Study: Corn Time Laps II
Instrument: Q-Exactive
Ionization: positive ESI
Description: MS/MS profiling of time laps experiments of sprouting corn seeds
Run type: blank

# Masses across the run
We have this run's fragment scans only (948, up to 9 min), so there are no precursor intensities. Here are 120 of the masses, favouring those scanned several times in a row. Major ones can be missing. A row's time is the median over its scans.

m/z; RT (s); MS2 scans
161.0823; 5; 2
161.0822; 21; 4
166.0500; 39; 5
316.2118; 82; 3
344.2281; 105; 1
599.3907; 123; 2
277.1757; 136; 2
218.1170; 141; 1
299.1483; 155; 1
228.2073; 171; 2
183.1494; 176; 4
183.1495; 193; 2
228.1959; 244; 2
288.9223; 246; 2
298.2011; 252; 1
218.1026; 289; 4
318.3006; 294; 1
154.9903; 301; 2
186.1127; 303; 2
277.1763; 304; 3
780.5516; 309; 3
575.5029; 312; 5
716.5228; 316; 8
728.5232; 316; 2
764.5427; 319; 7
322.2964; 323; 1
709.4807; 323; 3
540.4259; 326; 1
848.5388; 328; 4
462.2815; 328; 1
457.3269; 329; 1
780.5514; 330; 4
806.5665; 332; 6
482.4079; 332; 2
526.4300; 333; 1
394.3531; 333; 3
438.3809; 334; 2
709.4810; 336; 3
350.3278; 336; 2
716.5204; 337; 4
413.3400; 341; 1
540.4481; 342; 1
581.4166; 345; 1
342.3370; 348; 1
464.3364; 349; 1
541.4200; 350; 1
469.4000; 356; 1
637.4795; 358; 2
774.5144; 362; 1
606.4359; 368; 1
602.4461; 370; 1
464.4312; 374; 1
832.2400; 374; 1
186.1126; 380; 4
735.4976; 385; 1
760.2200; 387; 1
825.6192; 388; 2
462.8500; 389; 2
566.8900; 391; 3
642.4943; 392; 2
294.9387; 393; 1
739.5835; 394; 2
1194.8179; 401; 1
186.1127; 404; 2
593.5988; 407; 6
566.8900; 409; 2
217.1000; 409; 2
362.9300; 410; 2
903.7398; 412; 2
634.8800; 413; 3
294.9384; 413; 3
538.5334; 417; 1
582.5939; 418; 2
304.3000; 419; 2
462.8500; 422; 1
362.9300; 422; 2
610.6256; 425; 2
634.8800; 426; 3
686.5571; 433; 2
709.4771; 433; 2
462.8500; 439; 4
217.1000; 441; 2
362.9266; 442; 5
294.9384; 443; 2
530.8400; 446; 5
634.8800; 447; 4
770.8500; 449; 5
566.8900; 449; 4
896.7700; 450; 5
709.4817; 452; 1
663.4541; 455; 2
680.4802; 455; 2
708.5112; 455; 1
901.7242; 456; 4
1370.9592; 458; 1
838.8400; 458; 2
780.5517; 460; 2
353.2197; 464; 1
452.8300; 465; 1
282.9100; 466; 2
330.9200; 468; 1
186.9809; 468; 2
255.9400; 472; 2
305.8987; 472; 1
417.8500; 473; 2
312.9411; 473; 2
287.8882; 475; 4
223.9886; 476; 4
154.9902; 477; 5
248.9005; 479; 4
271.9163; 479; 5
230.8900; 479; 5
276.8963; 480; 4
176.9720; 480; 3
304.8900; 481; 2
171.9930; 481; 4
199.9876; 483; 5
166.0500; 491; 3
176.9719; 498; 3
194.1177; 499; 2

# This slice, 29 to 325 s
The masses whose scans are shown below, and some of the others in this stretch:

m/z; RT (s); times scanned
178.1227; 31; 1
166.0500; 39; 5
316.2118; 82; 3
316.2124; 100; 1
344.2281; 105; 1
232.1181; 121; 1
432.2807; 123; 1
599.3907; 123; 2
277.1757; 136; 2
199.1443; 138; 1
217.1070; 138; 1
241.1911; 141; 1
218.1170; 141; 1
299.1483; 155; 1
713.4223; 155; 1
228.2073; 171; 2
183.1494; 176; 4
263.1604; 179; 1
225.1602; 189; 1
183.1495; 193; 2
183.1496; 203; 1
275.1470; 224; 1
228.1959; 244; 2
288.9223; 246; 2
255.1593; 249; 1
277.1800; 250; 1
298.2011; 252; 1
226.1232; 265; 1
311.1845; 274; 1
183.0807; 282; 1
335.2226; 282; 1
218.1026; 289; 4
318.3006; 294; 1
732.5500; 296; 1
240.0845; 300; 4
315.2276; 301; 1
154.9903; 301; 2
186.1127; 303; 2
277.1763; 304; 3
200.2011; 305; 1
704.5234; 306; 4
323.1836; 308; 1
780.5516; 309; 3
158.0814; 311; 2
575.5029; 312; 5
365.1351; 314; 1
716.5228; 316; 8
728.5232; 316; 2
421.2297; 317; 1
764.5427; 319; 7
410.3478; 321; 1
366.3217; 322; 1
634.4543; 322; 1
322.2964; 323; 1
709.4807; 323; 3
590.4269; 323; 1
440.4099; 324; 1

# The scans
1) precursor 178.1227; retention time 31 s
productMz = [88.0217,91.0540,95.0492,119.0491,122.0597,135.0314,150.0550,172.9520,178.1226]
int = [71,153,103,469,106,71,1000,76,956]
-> Ion formula probably C11H16NO+.

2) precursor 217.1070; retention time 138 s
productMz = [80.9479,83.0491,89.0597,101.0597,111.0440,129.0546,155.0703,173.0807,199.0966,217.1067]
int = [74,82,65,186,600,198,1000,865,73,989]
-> Tentatively Lactone G (AA-DEG), O=C1CCCCC(=O)OCCOCCO1 (C10H16O5, [M+H]+).
Structure candidates for C10H16O5 [M+H]+, most likely first: Lactone G (AA-DEG), O=C1CCCCC(=O)OCCOCCO1 0.62 | not listed 0.38
Peaks: 83.0491: C5H7O+ | 89.0597: C4H9O2+ | 101.0597: C5H9O2+ | 111.0440: C6H7O2+ | 129.0546: C6H9O3+ | 155.0703: C8H11O3+ | 173.0807: C8H13O4+ | 199.0966: C10H15O4+ | 217.1067: C10H17O5+ (precursor)

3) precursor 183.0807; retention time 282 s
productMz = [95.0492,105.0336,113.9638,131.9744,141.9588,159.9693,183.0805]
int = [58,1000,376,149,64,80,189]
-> [M+H]+ of C13H10O, probably Benzophenone, O=C(c1ccccc1)c1ccccc1. Class: Benzene and substituted derivatives.
Structure candidates for C13H10O [M+H]+, most likely first: Benzophenone, O=C(c1ccccc1)c1ccccc1 0.79 | not listed 0.21
Peaks: 95.0492: C6H7O+ | 105.0336: C7H5O+ benzoyl | 183.0805: C13H11O+ (precursor)

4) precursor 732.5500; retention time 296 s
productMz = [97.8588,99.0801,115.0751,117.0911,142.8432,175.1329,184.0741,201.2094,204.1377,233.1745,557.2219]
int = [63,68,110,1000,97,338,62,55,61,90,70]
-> [M+NH4]+ of C36H74O13, probably PPG (12), CC(O)COC(C)COC(C)COC(C)COC(C)COC(C)COC(C)COC(C)COC(C)COC(C)COC(C)COC(C)CO. Class: Organooxygen compounds.
Structure candidates for C36H74O13 [M+NH4]+, most likely first: PPG (12), CC(O)COC(C)COC(C)COC(C)COC(C)COC(C)COC(C)COC(C)COC(C)COC(C)COC(C)COC(C)CO 0.86 | not listed 0.14
Peaks: 99.0801: C6H11O+ | 115.0751: C6H11O2+ | 117.0911: C6H13O2+ | 175.1329: C9H19O3+ | 204.1377: C13H18NO+ | 233.1745: C12H25O4+

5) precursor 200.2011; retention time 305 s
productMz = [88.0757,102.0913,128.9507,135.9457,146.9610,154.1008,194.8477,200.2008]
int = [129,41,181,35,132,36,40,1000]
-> Ion formula C12H26NO+; adduct and structure open.

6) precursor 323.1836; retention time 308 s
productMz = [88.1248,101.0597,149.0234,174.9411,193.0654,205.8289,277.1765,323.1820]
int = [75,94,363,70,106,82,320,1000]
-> Ion formula probably C16H28NaO5+.

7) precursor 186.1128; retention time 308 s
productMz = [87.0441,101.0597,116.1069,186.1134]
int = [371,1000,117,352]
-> C9H16NO3+; most likely C9H15NO3 as [M+H]+. No structure assigned.
Peaks: 87.0441: C4H7O2+ | 101.0597: C5H9O2+ | 116.1069: C6H14NO+ | 186.1134: C9H16NO3+ (precursor)

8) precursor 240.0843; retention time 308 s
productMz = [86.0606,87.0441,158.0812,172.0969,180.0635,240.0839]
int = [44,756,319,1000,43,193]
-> C9H15NNaO5+; most likely C9H15NO5 as [M+Na]+. No structure assigned. This ion alone may not settle the call.
Peaks: 86.0606: C4H8NO+ | 87.0441: C4H7O2+ | 158.0812: C7H12NO3+ | 172.0969: C8H14NO3+ | 180.0635: C7H11NNaO3+ | 240.0839: C9H15NNaO5+ (precursor)

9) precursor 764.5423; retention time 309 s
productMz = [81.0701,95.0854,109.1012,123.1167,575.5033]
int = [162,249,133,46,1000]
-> Lipid: PG 34:2 (C40H75O10P, [M+NH4]+).
Peaks: 81.0701: C6H9+ | 95.0854: C7H11+ | 109.1012: C8H13+ | 123.1167: C9H15+ | 575.5033: C37H67O4+

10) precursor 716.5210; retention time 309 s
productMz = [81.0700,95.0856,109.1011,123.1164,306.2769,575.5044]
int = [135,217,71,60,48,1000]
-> PE 34:2, C39H74NO8P, [M+H]+; phosphatidylethanolamine by its class-specific fragments.
Peaks: 81.0700: C6H9+ | 95.0856: C7H11+ | 109.1011: C8H13+ | 123.1164: C9H15+ | 575.5044: C37H67O4+

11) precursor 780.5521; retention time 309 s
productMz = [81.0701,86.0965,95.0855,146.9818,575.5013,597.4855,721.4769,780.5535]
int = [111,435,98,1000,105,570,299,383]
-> C42H80NNaO8P+; most likely C42H80NO8P as [M+Na]+. No structure assigned. Class: Glycerophospholipids.
Peaks: 81.0701: C6H9+ | 86.0965: C5H12N+ | 95.0855: C7H11+ | 146.9818: C2H5NaO4P+ | 721.4769: C39H71NaO8P+ | 780.5535: C42H80NNaO8P+ (precursor)

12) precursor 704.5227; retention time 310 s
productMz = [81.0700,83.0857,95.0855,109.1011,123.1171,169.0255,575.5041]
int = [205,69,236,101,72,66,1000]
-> Ion formula C38H75NO8P+; adduct and structure open. Class: Glycerophospholipids.
Peaks: 81.0700: C6H9+ | 83.0857: C6H11+ | 95.0855: C7H11+ | 109.1011: C8H13+ | 123.1171: C9H15+ | 169.0255: C4H10O5P+ | 575.5041: C37H67O4+

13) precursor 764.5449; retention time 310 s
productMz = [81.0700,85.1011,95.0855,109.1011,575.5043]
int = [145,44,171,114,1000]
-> Level 3: PG 34:2 | C40H75O10P | [M+NH4]+.
Peaks: 81.0700: C6H9+ | 85.1011: C6H13+ | 95.0855: C7H11+ | 109.1011: C8H13+ | 575.5043: C37H67O4+

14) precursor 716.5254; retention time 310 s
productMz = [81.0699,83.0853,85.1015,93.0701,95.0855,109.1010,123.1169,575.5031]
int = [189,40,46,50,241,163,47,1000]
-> Level 3: PE 34:2 | C39H74NO8P | [M+H]+. Sum composition; the individual chains are not resolved.
Peaks: 81.0699: C6H9+ | 83.0853: C6H11+ | 85.1015: C6H13+ | 93.0701: C7H9+ | 95.0855: C7H11+ | 109.1010: C8H13+ | 123.1169: C9H15+ | 575.5031: C37H67O4+

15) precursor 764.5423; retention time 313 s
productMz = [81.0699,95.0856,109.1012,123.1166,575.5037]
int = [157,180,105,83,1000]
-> Lipid: PG 34:2 (C40H75O10P, [M+NH4]+).
Peaks: 81.0699: C6H9+ | 95.0856: C7H11+ | 109.1012: C8H13+ | 123.1166: C9H15+ | 575.5037: C37H67O4+

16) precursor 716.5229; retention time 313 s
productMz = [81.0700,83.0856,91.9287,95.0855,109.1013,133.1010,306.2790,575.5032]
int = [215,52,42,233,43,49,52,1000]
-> PE 34:2, C39H74NO8P, [M+H]+; phosphatidylethanolamine by its class-specific fragments.
Peaks: 81.0700: C6H9+ | 83.0856: C6H11+ | 95.0855: C7H11+ | 109.1013: C8H13+ | 133.1010: C10H13+ | 306.2790: C20H36NO+ | 575.5032: C37H67O4+

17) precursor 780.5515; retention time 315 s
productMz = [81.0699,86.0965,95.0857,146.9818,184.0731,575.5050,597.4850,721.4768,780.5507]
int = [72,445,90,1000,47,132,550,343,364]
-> C42H80NNaO8P+; most likely C42H80NO8P as [M+Na]+. No structure assigned. Class: Glycerophospholipids.
Peaks: 81.0699: C6H9+ | 86.0965: C5H12N+ | 95.0857: C7H11+ | 146.9818: C2H5NaO4P+ | 575.5050: C37H67O4+ | 721.4768: C39H71NaO8P+ | 780.5507: C42H80NNaO8P+ (precursor)

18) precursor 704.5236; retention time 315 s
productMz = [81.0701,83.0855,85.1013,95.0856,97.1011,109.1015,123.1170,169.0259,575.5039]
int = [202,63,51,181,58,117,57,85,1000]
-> Ion formula C38H75NO8P+; adduct and structure open. Class: Glycerophospholipids.
Peaks: 81.0701: C6H9+ | 83.0855: C6H11+ | 85.1013: C6H13+ | 95.0856: C7H11+ | 97.1011: C7H13+ | 109.1015: C8H13+ | 123.1170: C9H15+ | 169.0259: C4H10O5P+ | 575.5039: C37H67O4+

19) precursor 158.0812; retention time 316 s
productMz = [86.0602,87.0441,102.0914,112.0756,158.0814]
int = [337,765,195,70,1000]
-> Ion formula C7H12NO3+; adduct and structure open.
Peaks: 86.0602: C4H8NO+ | 87.0441: C4H7O2+ | 102.0914: C5H12NO+ | 112.0756: C6H10NO+ | 158.0814: C7H12NO3+ (precursor)

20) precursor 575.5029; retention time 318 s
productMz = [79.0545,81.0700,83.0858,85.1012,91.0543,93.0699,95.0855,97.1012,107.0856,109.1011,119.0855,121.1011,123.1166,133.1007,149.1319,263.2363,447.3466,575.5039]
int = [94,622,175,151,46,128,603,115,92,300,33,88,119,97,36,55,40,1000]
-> Formula only (level 4): ion C37H67O4+; adduct uncertain.
Peaks: 79.0545: C6H7+ | 81.0700: C6H9+ | 83.0858: C6H11+ | 85.1012: C6H13+ | 91.0543: C7H7+ | 93.0699: C7H9+ | 95.0855: C7H11+ | 97.1012: C7H13+ | 107.0856: C8H11+ | 109.1011: C8H13+ | 119.0855: C9H11+ | 121.1011: C9H13+ | 123.1166: C9H15+ | 133.1007: C10H13+ | 149.1319: C11H17+ | 263.2363: C18H31O+ | 447.3466: C28H47O4+ | 575.5039: C37H67O4+ (precursor)

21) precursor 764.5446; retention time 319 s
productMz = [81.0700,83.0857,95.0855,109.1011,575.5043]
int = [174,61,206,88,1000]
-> phosphatidylglycerol (or its isomer BMP); PG 34:2; C40H75O10P; [M+NH4]+. Only the total of carbons and double bonds is known.
Peaks: 81.0700: C6H9+ | 83.0857: C6H11+ | 95.0855: C7H11+ | 109.1011: C8H13+ | 575.5043: C37H67O4+

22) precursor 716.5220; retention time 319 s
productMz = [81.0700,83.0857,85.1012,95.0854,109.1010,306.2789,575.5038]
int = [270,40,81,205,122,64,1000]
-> PE 34:2, C39H74NO8P, [M+H]+; phosphatidylethanolamine by its class-specific fragments.
Peaks: 81.0700: C6H9+ | 83.0857: C6H11+ | 85.1012: C6H13+ | 95.0854: C7H11+ | 109.1010: C8H13+ | 306.2789: C20H36NO+ | 575.5038: C37H67O4+

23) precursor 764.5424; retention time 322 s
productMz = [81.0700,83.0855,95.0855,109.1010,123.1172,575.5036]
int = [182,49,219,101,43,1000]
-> phosphatidylglycerol (or its isomer BMP); PG 34:2; C40H75O10P; [M+NH4]+.
Peaks: 81.0700: C6H9+ | 83.0855: C6H11+ | 95.0855: C7H11+ | 109.1010: C8H13+ | 123.1172: C9H15+ | 575.5036: C37H67O4+

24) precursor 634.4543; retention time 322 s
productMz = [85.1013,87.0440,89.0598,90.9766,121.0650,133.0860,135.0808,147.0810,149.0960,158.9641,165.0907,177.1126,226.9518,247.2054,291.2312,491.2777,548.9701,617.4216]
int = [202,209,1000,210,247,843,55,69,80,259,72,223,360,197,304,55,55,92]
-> Tentatively Nonoxynol-9, CCCCCCCCCc1ccc(OCCOCCOCCOCCOCCOCCOCCOCCOCCO)cc1 (C33H60O10, [M+NH4]+).
Structure candidates for C33H60O10 [M+NH4]+, most likely first: Nonoxynol-9, CCCCCCCCCc1ccc(OCCOCCOCCOCCOCCOCCOCCOCCOCCO)cc1 0.51 | CCCCCCC(C)(C)c1ccc(OCCOCCOCCOCCOCCOCCOCCOCCOCCO)cc1 0.08 | CCC(C)CC(C)(CC)c1ccc(OCCOCCOCCOCCOCCOCCOCCOCCOCCO)cc1 0.06 | CCC(C)CCC(CC)c1ccc(OCCOCCOCCOCCOCCOCCOCCOCCOCCO)cc1 0.06 | not listed 0.29
Peaks: 85.1013: C6H13+ | 87.0440: C4H7O2+ | 89.0598: C4H9O2+ | 121.0650: C8H9O+ | 133.0860: C6H13O3+ | 135.0808: C9H11O+ | 147.0810: C10H11O+ | 149.0960: C10H13O+ | 165.0907: C10H13O2+ | 177.1126: C8H17O4+ | 247.2054: C17H27O+ | 291.2312: C19H31O2+

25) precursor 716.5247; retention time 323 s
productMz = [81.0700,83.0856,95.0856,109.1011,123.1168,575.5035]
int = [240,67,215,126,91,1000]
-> PE 34:2, C39H74NO8P, [M+H]+; phosphatidylethanolamine by its class-specific fragments.
Peaks: 81.0700: C6H9+ | 83.0856: C6H11+ | 95.0856: C7H11+ | 109.1011: C8H13+ | 123.1168: C9H15+ | 575.5035: C37H67O4+

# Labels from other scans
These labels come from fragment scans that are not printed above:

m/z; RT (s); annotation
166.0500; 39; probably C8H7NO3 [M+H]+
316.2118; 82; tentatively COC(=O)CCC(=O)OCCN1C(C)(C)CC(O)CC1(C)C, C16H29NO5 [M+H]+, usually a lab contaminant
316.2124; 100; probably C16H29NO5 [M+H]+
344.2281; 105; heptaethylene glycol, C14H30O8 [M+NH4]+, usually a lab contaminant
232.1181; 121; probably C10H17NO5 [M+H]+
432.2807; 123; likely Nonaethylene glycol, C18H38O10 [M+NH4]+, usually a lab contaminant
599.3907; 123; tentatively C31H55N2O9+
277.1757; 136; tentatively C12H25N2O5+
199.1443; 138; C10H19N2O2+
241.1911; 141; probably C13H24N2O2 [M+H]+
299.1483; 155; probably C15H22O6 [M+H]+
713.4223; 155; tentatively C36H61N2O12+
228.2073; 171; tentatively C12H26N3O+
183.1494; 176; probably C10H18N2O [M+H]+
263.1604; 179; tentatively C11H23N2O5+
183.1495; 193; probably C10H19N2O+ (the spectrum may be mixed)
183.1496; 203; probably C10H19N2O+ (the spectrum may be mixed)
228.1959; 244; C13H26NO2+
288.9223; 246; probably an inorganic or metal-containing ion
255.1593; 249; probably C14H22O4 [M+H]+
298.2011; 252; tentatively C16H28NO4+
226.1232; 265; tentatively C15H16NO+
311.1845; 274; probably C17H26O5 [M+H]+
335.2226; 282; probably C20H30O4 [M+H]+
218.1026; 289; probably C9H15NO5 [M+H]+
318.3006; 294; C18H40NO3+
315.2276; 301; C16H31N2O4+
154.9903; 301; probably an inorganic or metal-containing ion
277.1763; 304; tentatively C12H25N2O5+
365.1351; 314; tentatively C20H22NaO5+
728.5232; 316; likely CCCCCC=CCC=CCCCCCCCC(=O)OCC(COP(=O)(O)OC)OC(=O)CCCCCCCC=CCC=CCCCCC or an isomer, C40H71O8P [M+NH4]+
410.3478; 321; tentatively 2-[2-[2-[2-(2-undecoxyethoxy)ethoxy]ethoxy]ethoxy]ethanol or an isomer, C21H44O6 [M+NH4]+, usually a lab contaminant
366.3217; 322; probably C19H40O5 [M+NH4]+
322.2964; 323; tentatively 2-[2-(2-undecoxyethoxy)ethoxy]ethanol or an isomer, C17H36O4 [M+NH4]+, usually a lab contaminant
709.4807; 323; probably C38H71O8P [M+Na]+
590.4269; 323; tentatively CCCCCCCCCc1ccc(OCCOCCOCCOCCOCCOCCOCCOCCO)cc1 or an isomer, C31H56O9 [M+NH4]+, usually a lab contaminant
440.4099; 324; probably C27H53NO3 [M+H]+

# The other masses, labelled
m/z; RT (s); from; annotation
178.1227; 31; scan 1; tentatively C11H16NO+
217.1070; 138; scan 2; tentatively Lactone G (AA-DEG), C10H16O5 [M+H]+, usually a lab contaminant
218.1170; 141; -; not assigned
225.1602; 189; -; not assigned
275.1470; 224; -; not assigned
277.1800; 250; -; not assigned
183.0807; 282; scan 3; likely Benzophenone, C13H10O [M+H]+, usually a lab contaminant
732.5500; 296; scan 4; likely PPG (12), C36H74O13 [M+NH4]+, usually a lab contaminant
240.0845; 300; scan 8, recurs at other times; probably C9H15NO5 [M+Na]+ (perhaps background, or a peak's tail)
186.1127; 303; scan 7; probably C9H15NO3 [M+H]+
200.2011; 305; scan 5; probably C12H26NO+
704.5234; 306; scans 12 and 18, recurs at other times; C38H75NO8P+ (perhaps background, or a peak's tail)
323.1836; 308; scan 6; tentatively C16H28NaO5+
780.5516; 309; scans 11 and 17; probably C42H80NO8P [M+Na]+
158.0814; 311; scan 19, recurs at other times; C7H12NO3+ (perhaps background, or a peak's tail)
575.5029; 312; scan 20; C37H67O4+
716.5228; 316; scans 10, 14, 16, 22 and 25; PE 34:2, C39H74NO8P [M+H]+
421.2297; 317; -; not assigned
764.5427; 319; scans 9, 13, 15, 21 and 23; PG 34:2 or its isomer BMP, C40H75O10P [M+NH4]+
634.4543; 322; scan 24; tentatively Nonoxynol-9, C33H60O10 [M+NH4]+, usually a lab contaminant